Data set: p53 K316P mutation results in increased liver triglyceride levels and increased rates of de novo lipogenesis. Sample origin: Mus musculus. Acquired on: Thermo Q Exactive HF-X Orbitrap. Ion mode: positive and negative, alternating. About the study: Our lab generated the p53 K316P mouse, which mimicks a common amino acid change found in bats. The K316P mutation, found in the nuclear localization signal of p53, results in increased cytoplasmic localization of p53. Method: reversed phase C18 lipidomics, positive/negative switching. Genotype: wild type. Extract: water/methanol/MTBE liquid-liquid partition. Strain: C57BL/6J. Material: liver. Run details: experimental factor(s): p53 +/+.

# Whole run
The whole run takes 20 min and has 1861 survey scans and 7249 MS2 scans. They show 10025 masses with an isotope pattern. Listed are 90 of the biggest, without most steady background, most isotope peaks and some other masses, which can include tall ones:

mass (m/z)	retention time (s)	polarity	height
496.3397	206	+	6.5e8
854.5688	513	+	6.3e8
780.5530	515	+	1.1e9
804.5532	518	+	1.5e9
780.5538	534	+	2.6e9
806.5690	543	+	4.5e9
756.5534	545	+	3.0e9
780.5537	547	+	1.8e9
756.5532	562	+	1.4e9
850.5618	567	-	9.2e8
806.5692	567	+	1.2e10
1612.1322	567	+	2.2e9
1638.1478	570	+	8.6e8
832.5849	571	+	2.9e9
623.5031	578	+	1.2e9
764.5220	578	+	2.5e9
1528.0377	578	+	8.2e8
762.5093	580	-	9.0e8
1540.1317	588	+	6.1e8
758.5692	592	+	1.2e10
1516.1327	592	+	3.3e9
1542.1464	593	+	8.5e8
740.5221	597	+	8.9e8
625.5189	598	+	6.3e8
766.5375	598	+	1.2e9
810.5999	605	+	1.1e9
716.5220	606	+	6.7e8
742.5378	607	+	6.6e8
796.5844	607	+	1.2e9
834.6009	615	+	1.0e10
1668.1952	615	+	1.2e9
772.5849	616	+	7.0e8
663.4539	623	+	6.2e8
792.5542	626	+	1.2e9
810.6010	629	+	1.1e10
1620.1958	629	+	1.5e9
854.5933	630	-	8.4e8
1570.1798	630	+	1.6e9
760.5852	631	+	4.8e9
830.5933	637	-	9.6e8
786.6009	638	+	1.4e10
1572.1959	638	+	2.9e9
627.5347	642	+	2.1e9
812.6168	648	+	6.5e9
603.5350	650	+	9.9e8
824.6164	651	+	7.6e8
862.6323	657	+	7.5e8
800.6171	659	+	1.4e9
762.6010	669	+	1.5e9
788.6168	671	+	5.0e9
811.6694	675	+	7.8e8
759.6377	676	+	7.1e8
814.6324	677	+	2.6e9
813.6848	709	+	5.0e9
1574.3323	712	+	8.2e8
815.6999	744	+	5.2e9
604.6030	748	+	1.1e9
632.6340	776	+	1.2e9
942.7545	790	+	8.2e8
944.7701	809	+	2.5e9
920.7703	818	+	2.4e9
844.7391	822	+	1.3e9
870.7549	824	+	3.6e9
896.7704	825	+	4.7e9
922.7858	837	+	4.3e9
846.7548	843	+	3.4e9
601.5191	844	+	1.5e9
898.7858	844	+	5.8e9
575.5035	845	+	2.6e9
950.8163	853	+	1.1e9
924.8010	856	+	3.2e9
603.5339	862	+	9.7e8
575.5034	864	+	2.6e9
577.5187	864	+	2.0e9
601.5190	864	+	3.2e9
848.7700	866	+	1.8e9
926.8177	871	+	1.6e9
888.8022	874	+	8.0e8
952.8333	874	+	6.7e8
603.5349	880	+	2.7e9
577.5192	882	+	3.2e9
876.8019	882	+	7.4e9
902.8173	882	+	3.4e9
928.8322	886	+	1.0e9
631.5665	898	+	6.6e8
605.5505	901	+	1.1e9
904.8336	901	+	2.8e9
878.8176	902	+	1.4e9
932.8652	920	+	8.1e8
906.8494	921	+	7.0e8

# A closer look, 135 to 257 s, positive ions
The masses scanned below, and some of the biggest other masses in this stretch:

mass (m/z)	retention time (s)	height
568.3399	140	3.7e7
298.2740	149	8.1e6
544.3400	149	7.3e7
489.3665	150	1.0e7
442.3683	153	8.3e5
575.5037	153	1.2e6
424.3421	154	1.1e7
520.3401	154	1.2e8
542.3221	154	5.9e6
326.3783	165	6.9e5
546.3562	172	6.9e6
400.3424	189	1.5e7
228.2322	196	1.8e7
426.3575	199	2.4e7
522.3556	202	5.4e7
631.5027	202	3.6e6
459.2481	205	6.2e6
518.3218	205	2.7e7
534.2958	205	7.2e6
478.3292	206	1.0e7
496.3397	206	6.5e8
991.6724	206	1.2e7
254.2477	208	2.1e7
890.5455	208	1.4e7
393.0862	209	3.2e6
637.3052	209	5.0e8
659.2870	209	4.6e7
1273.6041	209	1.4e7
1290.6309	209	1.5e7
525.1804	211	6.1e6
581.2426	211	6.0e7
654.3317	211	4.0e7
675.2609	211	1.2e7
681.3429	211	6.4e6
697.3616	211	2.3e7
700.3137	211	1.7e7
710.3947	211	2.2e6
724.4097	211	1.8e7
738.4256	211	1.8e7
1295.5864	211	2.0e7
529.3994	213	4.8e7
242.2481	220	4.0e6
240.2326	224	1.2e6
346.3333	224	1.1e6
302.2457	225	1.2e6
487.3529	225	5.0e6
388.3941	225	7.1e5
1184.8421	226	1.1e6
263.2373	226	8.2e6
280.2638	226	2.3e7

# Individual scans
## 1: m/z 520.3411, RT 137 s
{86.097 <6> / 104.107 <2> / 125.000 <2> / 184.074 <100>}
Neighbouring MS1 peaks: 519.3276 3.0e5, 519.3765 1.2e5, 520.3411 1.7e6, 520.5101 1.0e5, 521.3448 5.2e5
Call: Fragments are those of a lysophosphatidylcholine. Mass fits LPC 18:2, C26H50NO7P, as [M+H]+.
Assigned peaks: 86.097 C5H12N+ | 184.074 C5H15NO4P+

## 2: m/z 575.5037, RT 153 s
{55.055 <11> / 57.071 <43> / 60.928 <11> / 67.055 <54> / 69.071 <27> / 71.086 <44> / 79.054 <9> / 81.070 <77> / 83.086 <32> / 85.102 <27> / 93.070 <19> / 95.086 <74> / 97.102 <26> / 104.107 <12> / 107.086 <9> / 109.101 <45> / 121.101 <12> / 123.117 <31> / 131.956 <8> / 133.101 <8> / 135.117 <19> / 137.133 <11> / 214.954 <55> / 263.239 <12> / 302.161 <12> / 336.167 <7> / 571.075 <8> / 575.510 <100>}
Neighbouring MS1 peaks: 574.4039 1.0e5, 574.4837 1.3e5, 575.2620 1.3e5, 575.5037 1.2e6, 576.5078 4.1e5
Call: Fragments with one fitting formula: 137.133 C10H17+, 135.117 C10H15+, 133.101 C10H13+, 123.117 C9H15+, 121.101 C9H13+, 109.101 C8H13+, 107.086 C8H11+, 104.107 C5H14NO+, 97.102 C7H13+, 95.086 C7H11+, 93.070 C7H9+, 85.102 C6H13+, 83.086 C6H11+, 81.070 C6H9+, 79.054 C6H7+, 71.086 C5H11+, 69.071 C5H9+, 67.055 C5H7+, 57.071 C4H9+, 55.055 C4H7+. Commonly read as 104.107 (choline), though other structures fit.

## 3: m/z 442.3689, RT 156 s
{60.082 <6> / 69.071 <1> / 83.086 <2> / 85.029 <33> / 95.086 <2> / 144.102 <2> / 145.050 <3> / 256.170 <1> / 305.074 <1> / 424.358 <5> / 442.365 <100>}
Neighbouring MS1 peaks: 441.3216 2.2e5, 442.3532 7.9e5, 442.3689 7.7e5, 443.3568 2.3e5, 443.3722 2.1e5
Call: Candidate ion formulas, none certain: C29H48NO2+, score 0.96. The first would be C29H47NO2 as [M+H]+. If C29H48NO2+: fragments: 424.358 C29H46NO+, 144.102 C7H14NO2+, 95.086 C7H11+, 85.029 C4H5O2+, 83.086 C6H11+, 60.082 C3H10N+. The spectrum may be mixed.

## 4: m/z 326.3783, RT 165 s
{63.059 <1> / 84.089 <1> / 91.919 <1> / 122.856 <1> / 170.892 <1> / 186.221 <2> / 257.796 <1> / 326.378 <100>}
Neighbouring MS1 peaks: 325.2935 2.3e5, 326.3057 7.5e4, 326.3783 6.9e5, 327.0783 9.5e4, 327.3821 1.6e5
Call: Best ion formula, uncertain: C22H48N+.

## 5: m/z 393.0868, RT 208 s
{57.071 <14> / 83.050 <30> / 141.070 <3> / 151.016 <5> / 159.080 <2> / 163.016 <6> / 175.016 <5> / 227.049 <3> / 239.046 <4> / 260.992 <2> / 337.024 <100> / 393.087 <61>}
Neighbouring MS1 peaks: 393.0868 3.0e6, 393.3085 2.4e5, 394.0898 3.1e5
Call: Fragments with one fitting formula: 83.050 C5H7O+, 57.071 C4H9+.

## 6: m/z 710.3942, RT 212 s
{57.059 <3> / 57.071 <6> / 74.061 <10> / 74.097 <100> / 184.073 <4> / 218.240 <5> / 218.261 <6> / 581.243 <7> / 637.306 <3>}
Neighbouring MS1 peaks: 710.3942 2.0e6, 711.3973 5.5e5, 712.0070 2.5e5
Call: Fragments with one fitting formula: 74.097 C4H12N+, 74.061 C3H8NO+, 57.071 C4H9+.

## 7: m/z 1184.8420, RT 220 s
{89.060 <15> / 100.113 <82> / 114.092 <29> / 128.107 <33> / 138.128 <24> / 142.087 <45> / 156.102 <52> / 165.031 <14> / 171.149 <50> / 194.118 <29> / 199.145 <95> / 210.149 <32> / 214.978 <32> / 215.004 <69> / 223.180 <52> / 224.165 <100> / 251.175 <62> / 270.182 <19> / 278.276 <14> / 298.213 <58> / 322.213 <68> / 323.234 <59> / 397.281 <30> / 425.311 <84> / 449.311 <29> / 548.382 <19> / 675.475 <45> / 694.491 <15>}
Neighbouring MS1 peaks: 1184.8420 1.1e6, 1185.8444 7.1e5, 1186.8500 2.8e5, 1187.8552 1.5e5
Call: [M+H]+ of C62H109N11O11; a weak lead is CC=CCC(C)C=C1C(=O)NC(CC)C(=O)N(C)CC(=O)N(C)C(CC(C)C)C(=O)NC(C(C)C)C(=O)N(C)C(CC(C)C)C(=O)NC(C)C(=O)NC(C)C(=O)N(C)C(CC(C)C)C(=O)N(C)C(CC(C)C)C(=O)N(C)C(C(C)C)C(=O)N1C or something close to it.
Assigned peaks: 100.113 C6H14N+ | 114.092 C6H12NO+ | 128.107 C7H14NO+ | 138.128 C9H16N+ | 142.087 C7H12NO2+ | 156.102 C8H14NO2+ | 171.149 C9H19N2O+ | 194.118 C11H16NO2+ | 199.145 C10H19N2O2+ | 210.149 C12H20NO2+ | 214.978 C2H3N2O10+ | 223.180 C11H21N5+• | 224.165 C13H22NO2+ | 251.175 C12H21N5O+• | 270.182 C13H24N3O3+ | 298.213 C15H28N3O3+ | 322.213 C17H28N3O3+ | 323.234 C18H31N2O3+
Structure candidates, most likely first: CC=CCC(C)C=C1C(=O)NC(CC)C(=O)N(C)CC(=O)N(C)C(CC(C)C)C(=O)NC(C(C)C)C(=O)N(C)C(CC(C)C)C(=O)NC(C)C(=O)NC(C)C(=O)N(C)C(CC(C)C)C(=O)N(C)C(CC(C)C)C(=O)N(C)C(C(C)C)C(=O)N1C as [M+H]+, p=0.21 | CC=CCC(C)C1CC(C)C2C(=O)N(C)C1C(=O)NC(CC)C(=O)N(C)CC(=O)N(C)C(CC(C)C)C(=O)NC(C(C)C)C(=O)N(C)C(CC(C)C)C(=O)NC(C)C(=O)NC(C)C(=O)N(C)C(CC(C)C)C(=O)N(C)C(CC(C)C)C(=O)N2C as [M+H]+, p=0.05 | Isocyclosporin A, CC=CCC(C)C1OC(=O)C(C(C)C)N(C)C(=O)C(CC(C)C)N(C)C(=O)C(CC(C)C)N(C)C(=O)C(C)NC(=O)C(C)NC(=O)C(CC(C)C)N(C)C(=O)C(C(C)C)NC(=O)C(CC(C)C)N(C)C(=O)CN(C)C(=O)C(CC)NC(=O)C1NC as [M+H-H2O]+, p=0.03 | none of these, p=0.71

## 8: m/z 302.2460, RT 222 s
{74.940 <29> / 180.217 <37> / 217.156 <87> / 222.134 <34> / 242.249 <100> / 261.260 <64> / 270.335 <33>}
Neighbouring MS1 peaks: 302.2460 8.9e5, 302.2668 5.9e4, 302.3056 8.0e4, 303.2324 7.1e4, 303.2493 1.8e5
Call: The ion is C18H33NNaO+. This ion alone may not settle the call.

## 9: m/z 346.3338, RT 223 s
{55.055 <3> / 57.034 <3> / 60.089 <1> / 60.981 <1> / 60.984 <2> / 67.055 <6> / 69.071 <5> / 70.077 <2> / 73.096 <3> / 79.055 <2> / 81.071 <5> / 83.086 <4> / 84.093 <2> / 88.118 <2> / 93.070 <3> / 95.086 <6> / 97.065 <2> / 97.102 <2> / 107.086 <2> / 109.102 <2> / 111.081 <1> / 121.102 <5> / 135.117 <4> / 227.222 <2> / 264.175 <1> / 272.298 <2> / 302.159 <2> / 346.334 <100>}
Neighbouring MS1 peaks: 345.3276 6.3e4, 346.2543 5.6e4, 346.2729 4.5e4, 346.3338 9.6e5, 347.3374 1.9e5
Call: Fragments with one fitting formula: 135.117 C10H15+, 121.102 C9H13+, 111.081 C7H11O+, 109.102 C8H13+, 107.086 C8H11+, 97.065 C6H9O+, 95.086 C7H11+, 93.070 C7H9+, 83.086 C6H11+, 81.071 C6H9+, 79.055 C6H7+, 69.071 C5H9+, 67.055 C5H7+, 57.034 C3H5O+, 55.055 C4H7+.

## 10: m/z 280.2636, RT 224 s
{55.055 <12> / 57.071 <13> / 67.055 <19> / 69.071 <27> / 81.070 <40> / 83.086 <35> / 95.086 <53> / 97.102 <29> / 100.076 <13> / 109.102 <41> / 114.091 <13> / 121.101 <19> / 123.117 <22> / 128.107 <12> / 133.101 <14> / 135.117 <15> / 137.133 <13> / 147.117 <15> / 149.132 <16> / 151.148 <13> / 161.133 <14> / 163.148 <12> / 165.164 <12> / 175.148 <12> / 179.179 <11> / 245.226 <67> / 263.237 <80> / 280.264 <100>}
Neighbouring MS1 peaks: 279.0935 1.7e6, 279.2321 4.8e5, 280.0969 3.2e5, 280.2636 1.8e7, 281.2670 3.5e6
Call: Likely formula C18H33NO ([M+H]+, ion C18H34NO+).
Assigned peaks: 55.055 C4H7+ | 57.071 C4H9+ | 67.055 C5H7+ | 69.071 C5H9+ | 81.070 C6H9+ loss of C12H25NO | 83.086 C6H11+ loss of C12H23NO | 95.086 C7H11+ loss of C11H23NO | 97.102 C7H13+ loss of C11H21NO | 100.076 C5H10NO+ loss of C13H24 | 109.102 C8H13+ loss of C10H21NO | 114.091 C6H12NO+ loss of C12H22 | 121.101 C9H13+ loss of C9H21NO | 123.117 C9H15+ loss of C9H19NO | 128.107 C7H14NO+ loss of C11H20 | 133.101 C10H13+ | 135.117 C10H15+ loss of C8H19NO | 137.133 C10H17+ loss of C8H17NO | 147.117 C11H15+ | 149.132 C11H17+ loss of C7H17NO | 151.148 C11H19+ loss of C7H15NO | 163.148 C12H19+ loss of C6H15NO | 165.164 C12H21+ loss of C6H13NO | 245.226 C18H29+ loss of H2O + NH3 | 263.237 C18H31O+ loss of NH3 | 280.264 C18H34NO+ (precursor)

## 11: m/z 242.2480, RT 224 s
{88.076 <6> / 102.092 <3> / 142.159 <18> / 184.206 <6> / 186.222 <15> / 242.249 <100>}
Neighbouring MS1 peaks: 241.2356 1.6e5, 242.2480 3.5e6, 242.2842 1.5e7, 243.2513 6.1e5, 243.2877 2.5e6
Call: Likely formula C15H31NO ([M+H]+, ion C15H32NO+). The spectrum may be mixed.
Assigned peaks: 88.076 C4H10NO+ loss of C11H22 | 102.092 C5H12NO+ loss of C10H20 | 142.159 C9H20N+ loss of C6H12O | 184.206 C12H26N+ loss of C3H6O | 186.222 C12H28N+ loss of C3H4O | 242.249 C15H32NO+ (precursor)

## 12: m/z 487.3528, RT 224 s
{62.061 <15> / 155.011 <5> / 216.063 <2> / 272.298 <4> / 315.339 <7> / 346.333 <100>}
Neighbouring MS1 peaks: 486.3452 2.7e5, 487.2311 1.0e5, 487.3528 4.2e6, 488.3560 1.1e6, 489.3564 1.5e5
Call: Candidate ion formulas, none certain: C29H47N2O4+, score 0.68. The first would be C29H46N2O4 as [M+H]+. Fragments with one fitting formula: 62.061 C2H8NO+.

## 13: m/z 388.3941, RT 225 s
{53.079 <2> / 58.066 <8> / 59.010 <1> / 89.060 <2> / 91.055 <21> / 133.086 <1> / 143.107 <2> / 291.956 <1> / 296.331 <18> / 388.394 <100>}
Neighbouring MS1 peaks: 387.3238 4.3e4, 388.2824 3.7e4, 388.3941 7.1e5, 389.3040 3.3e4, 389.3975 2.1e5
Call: N-Benzyldimethylstearyl ammonium, CCCCCCCCCCCCCCCCCC[N+](C)(C)Cc1ccccc1 or a close isomer (C27H50N, [M]+).
Assigned peaks: 58.066 C3H8N+ | 91.055 C7H7+ | 296.331 C20H42N+ loss of C7H8 | 388.394 C27H50N+ (precursor)

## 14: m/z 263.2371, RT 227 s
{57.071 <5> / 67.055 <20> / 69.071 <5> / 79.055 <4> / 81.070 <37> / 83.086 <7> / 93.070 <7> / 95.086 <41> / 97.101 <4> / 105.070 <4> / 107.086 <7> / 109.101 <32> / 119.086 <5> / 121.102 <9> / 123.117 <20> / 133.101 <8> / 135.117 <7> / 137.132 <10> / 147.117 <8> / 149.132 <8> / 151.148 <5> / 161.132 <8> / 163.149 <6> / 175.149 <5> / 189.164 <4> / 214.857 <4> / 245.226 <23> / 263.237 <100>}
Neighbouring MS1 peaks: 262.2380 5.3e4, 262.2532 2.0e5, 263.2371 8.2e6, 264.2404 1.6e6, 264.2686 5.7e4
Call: The ion is C18H31O+. Likely class: Fatty Acyls.
Assigned peaks: 57.071 C4H9+ | 67.055 C5H7+ loss of C13H24O | 69.071 C5H9+ loss of C13H22O | 79.055 C6H7+ loss of C12H24O | 81.070 C6H9+ loss of C12H22O | 83.086 C6H11+ loss of C12H20O | 93.070 C7H9+ loss of C11H22O | 95.086 C7H11+ loss of C11H20O | 97.101 C7H13+ loss of C11H18O | 105.070 C8H9+ loss of C10H22O | 107.086 C8H11+ loss of C10H20O | 109.101 C8H13+ loss of C10H18O | 119.086 C9H11+ loss of C9H20O | 121.102 C9H13+ loss of C9H18O | 123.117 C9H15+ loss of C9H16O | 133.101 C10H13+ loss of C8H18O | 135.117 C10H15+ loss of C8H16O | 137.132 C10H17+ loss of C8H14O | 147.117 C11H15+ loss of C7H16O | 149.132 C11H17+ loss of C7H14O | 151.148 C11H19+ loss of C7H12O | 161.132 C12H17+ loss of C6H14O | 163.149 C12H19+ loss of C6H12O | 175.149 C13H19+ loss of C5H12O | 189.164 C14H21+ loss of C4H10O | 245.226 C18H29+ loss of H2O | 263.237 C18H31O+ (precursor)

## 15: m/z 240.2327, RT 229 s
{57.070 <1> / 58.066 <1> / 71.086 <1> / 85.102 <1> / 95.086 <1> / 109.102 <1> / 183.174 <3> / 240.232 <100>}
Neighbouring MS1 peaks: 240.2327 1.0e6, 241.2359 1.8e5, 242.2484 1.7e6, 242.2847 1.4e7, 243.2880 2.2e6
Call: The ion is C15H30NO+.
Assigned peaks: 57.070 C4H9+ loss of C11H21NO | 58.066 C3H8N+ loss of C12H22O | 71.086 C5H11+ loss of C10H19NO | 85.102 C6H13+ loss of C9H17NO | 95.086 C7H11+ loss of C8H19NO | 109.102 C8H13+ loss of C7H17NO | 183.174 C12H23O+ loss of C3H7N | 240.232 C15H30NO+ (precursor)

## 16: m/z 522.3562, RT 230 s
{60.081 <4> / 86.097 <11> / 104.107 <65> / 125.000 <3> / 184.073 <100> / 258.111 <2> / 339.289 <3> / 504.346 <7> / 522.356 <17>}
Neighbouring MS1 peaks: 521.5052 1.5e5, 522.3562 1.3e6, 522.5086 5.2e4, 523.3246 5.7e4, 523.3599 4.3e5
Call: LPC 18:1, C26H52NO7P, [M+H]+; lysophosphatidylcholine by its class-specific fragments.
Assigned peaks: 60.081 C3H10N+ | 86.097 C5H12N+ | 104.107 C5H14NO+ | 184.073 C5H15NO4P+ | 504.346 C26H51NO6P+ loss of H2O | 522.356 C26H53NO7P+ (precursor)

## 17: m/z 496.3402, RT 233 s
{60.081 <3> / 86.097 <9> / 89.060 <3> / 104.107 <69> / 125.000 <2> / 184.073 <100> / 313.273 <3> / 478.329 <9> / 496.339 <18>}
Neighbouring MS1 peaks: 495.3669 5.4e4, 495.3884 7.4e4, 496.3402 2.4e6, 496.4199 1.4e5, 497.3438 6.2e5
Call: LPC 16:0, C24H50NO7P, [M+H]+; lysophosphatidylcholine by its class-specific fragments.
Assigned peaks: 86.097 C5H12N+ | 104.107 C5H14NO+ | 184.073 C5H15NO4P+ | 478.329 C24H49NO6P+ loss of H2O | 496.339 C24H51NO7P+ (precursor)

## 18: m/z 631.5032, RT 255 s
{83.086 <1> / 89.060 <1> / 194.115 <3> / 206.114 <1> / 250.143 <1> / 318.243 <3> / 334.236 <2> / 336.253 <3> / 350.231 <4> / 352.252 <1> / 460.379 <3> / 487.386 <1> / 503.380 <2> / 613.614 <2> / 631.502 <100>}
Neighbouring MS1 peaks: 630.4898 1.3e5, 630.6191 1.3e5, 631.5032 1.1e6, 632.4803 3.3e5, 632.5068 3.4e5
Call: Best ion formula, uncertain: C36H68N2NaO5+.
Assigned peaks: 83.086 C6H11+ | 194.115 C9H17NNaO2+ | 250.143 C12H21NNaO3+ | 334.236 C18H33NNaO3+ | 336.253 C18H35NNaO3+ | 350.231 C18H33NNaO4+ | 631.502 C36H68N2NaO5+ (precursor)

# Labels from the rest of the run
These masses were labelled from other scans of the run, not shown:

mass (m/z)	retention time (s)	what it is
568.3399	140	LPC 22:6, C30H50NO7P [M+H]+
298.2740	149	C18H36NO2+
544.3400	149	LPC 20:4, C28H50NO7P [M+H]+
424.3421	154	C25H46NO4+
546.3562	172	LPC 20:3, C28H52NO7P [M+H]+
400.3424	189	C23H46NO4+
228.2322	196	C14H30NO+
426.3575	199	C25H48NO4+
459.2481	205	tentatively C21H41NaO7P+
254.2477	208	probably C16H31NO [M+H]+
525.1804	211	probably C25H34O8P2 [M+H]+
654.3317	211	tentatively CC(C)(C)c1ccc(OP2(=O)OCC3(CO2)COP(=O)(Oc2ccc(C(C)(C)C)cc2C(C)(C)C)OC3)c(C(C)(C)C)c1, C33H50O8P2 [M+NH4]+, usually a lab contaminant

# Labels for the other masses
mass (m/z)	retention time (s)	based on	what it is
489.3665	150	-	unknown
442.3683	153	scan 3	unknown
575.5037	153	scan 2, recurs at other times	unknown (perhaps background, or a peak's tail)
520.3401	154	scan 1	LPC 18:2, C26H50NO7P [M+H]+
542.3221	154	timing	probably [M+Na]+ of the molecule that gives 520.3401 (LPC 18:2)
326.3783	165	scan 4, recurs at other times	tentatively C22H48N+ (perhaps background, or a peak's tail)
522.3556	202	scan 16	LPC 18:1, C26H52NO7P [M+H]+
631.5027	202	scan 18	tentatively C36H68N2NaO5+
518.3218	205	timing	probably [M+Na]+ of the molecule that gives 496.3397 (LPC 16:0)
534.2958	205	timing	probably [M+K]+ of the molecule that gives 496.3397 (LPC 16:0)
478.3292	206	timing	probably [M+H-H2O]+ of the molecule that gives 496.3397 (LPC 16:0)
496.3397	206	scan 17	LPC 16:0, C24H50NO7P [M+H]+
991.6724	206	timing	probably [2M+H]+ of the molecule that gives 496.3397 (LPC 16:0)
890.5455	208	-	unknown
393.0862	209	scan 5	unknown
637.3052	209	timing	probably [M+H]+ of the molecule that gives 654.3317 (C33H50O8P2), usually a lab contaminant
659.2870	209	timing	probably [M+Na]+ of the molecule that gives 654.3317 (C33H50O8P2), usually a lab contaminant
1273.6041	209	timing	probably [2M+H]+ of the molecule that gives 654.3317 (C33H50O8P2), usually a lab contaminant
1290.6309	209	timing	probably [2M+NH4]+ of the molecule that gives 654.3317 (C33H50O8P2), usually a lab contaminant
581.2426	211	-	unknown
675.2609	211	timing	probably [M+K]+ of the molecule that gives 654.3317 (C33H50O8P2), usually a lab contaminant
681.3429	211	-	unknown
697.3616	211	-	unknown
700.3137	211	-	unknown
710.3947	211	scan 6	unknown
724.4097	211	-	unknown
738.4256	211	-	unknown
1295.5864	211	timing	probably [2M+Na]+ of the molecule that gives 654.3317 (C33H50O8P2), usually a lab contaminant
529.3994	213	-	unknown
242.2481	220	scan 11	probably C15H31NO [M+H]+ (the spectrum may be mixed)
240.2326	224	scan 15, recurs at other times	C15H30NO+ (perhaps background, or a peak's tail)
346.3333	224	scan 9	unknown
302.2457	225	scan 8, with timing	probably [M+Na]+ of the molecule that gives 280.2638 (C18H33NO)
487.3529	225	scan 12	unknown
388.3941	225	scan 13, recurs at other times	N-Benzyldimethylstearyl ammonium or an isomer, C27H50N [M]+, usually a lab contaminant (perhaps background, or a peak's tail)
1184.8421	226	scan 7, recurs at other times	tentatively CC=CCC(C)C=C1C(=O)NC(CC)C(=O)N(C)CC(=O)N(C)C(CC(C)C)C(=O)NC(C(C)C)C(=O)N(C)C(CC(C)C)C(=O)NC(C)C(=O)NC(C)C(=O)N(C)C(CC(C)C)C(=O)N(C)C(CC(C)C)C(=O)N(C)C(C(C)C)C(=O)N1C or an isomer, C62H109N11O11 [M+H]+ (perhaps background, or a peak's tail)
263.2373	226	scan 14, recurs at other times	C18H31O+ (perhaps background, or a peak's tail)
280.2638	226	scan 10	probably C18H33NO [M+H]+

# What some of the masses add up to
- At 154 s, 2 masses probably come from one molecule, LPC 18:2 (C26H50NO7P): 520.3401 [M+H]+ and 542.3221 [M+Na]+.
- At 206 s, 5 masses probably come from one molecule, LPC 16:0 (C24H50NO7P): 496.3397 [M+H]+, 518.3218 [M+Na]+, 534.2958 [M+K]+, 478.3292 [M+H-H2O]+ and 991.6724 [2M+H]+.
- At 211 s, 7 masses probably come from one molecule, tentatively CC(C)(C)c1ccc(OP2(=O)OCC3(CO2)COP(=O)(Oc2ccc(C(C)(C)C)cc2C(C)(C)C)OC3)c(C(C)(C)C)c1 (C33H50O8P2), usually a lab contaminant: 654.3317 [M+NH4]+, 637.3052 [M+H]+, 659.2870 [M+Na]+, 675.2609 [M+K]+, 1273.6041 [2M+H]+, 1295.5864 [2M+Na]+ and 1290.6309 [2M+NH4]+.
- At 226 s, 2 masses probably come from one molecule, C18H33NO: 280.2638 [M+H]+ and 302.2457 [M+Na]+.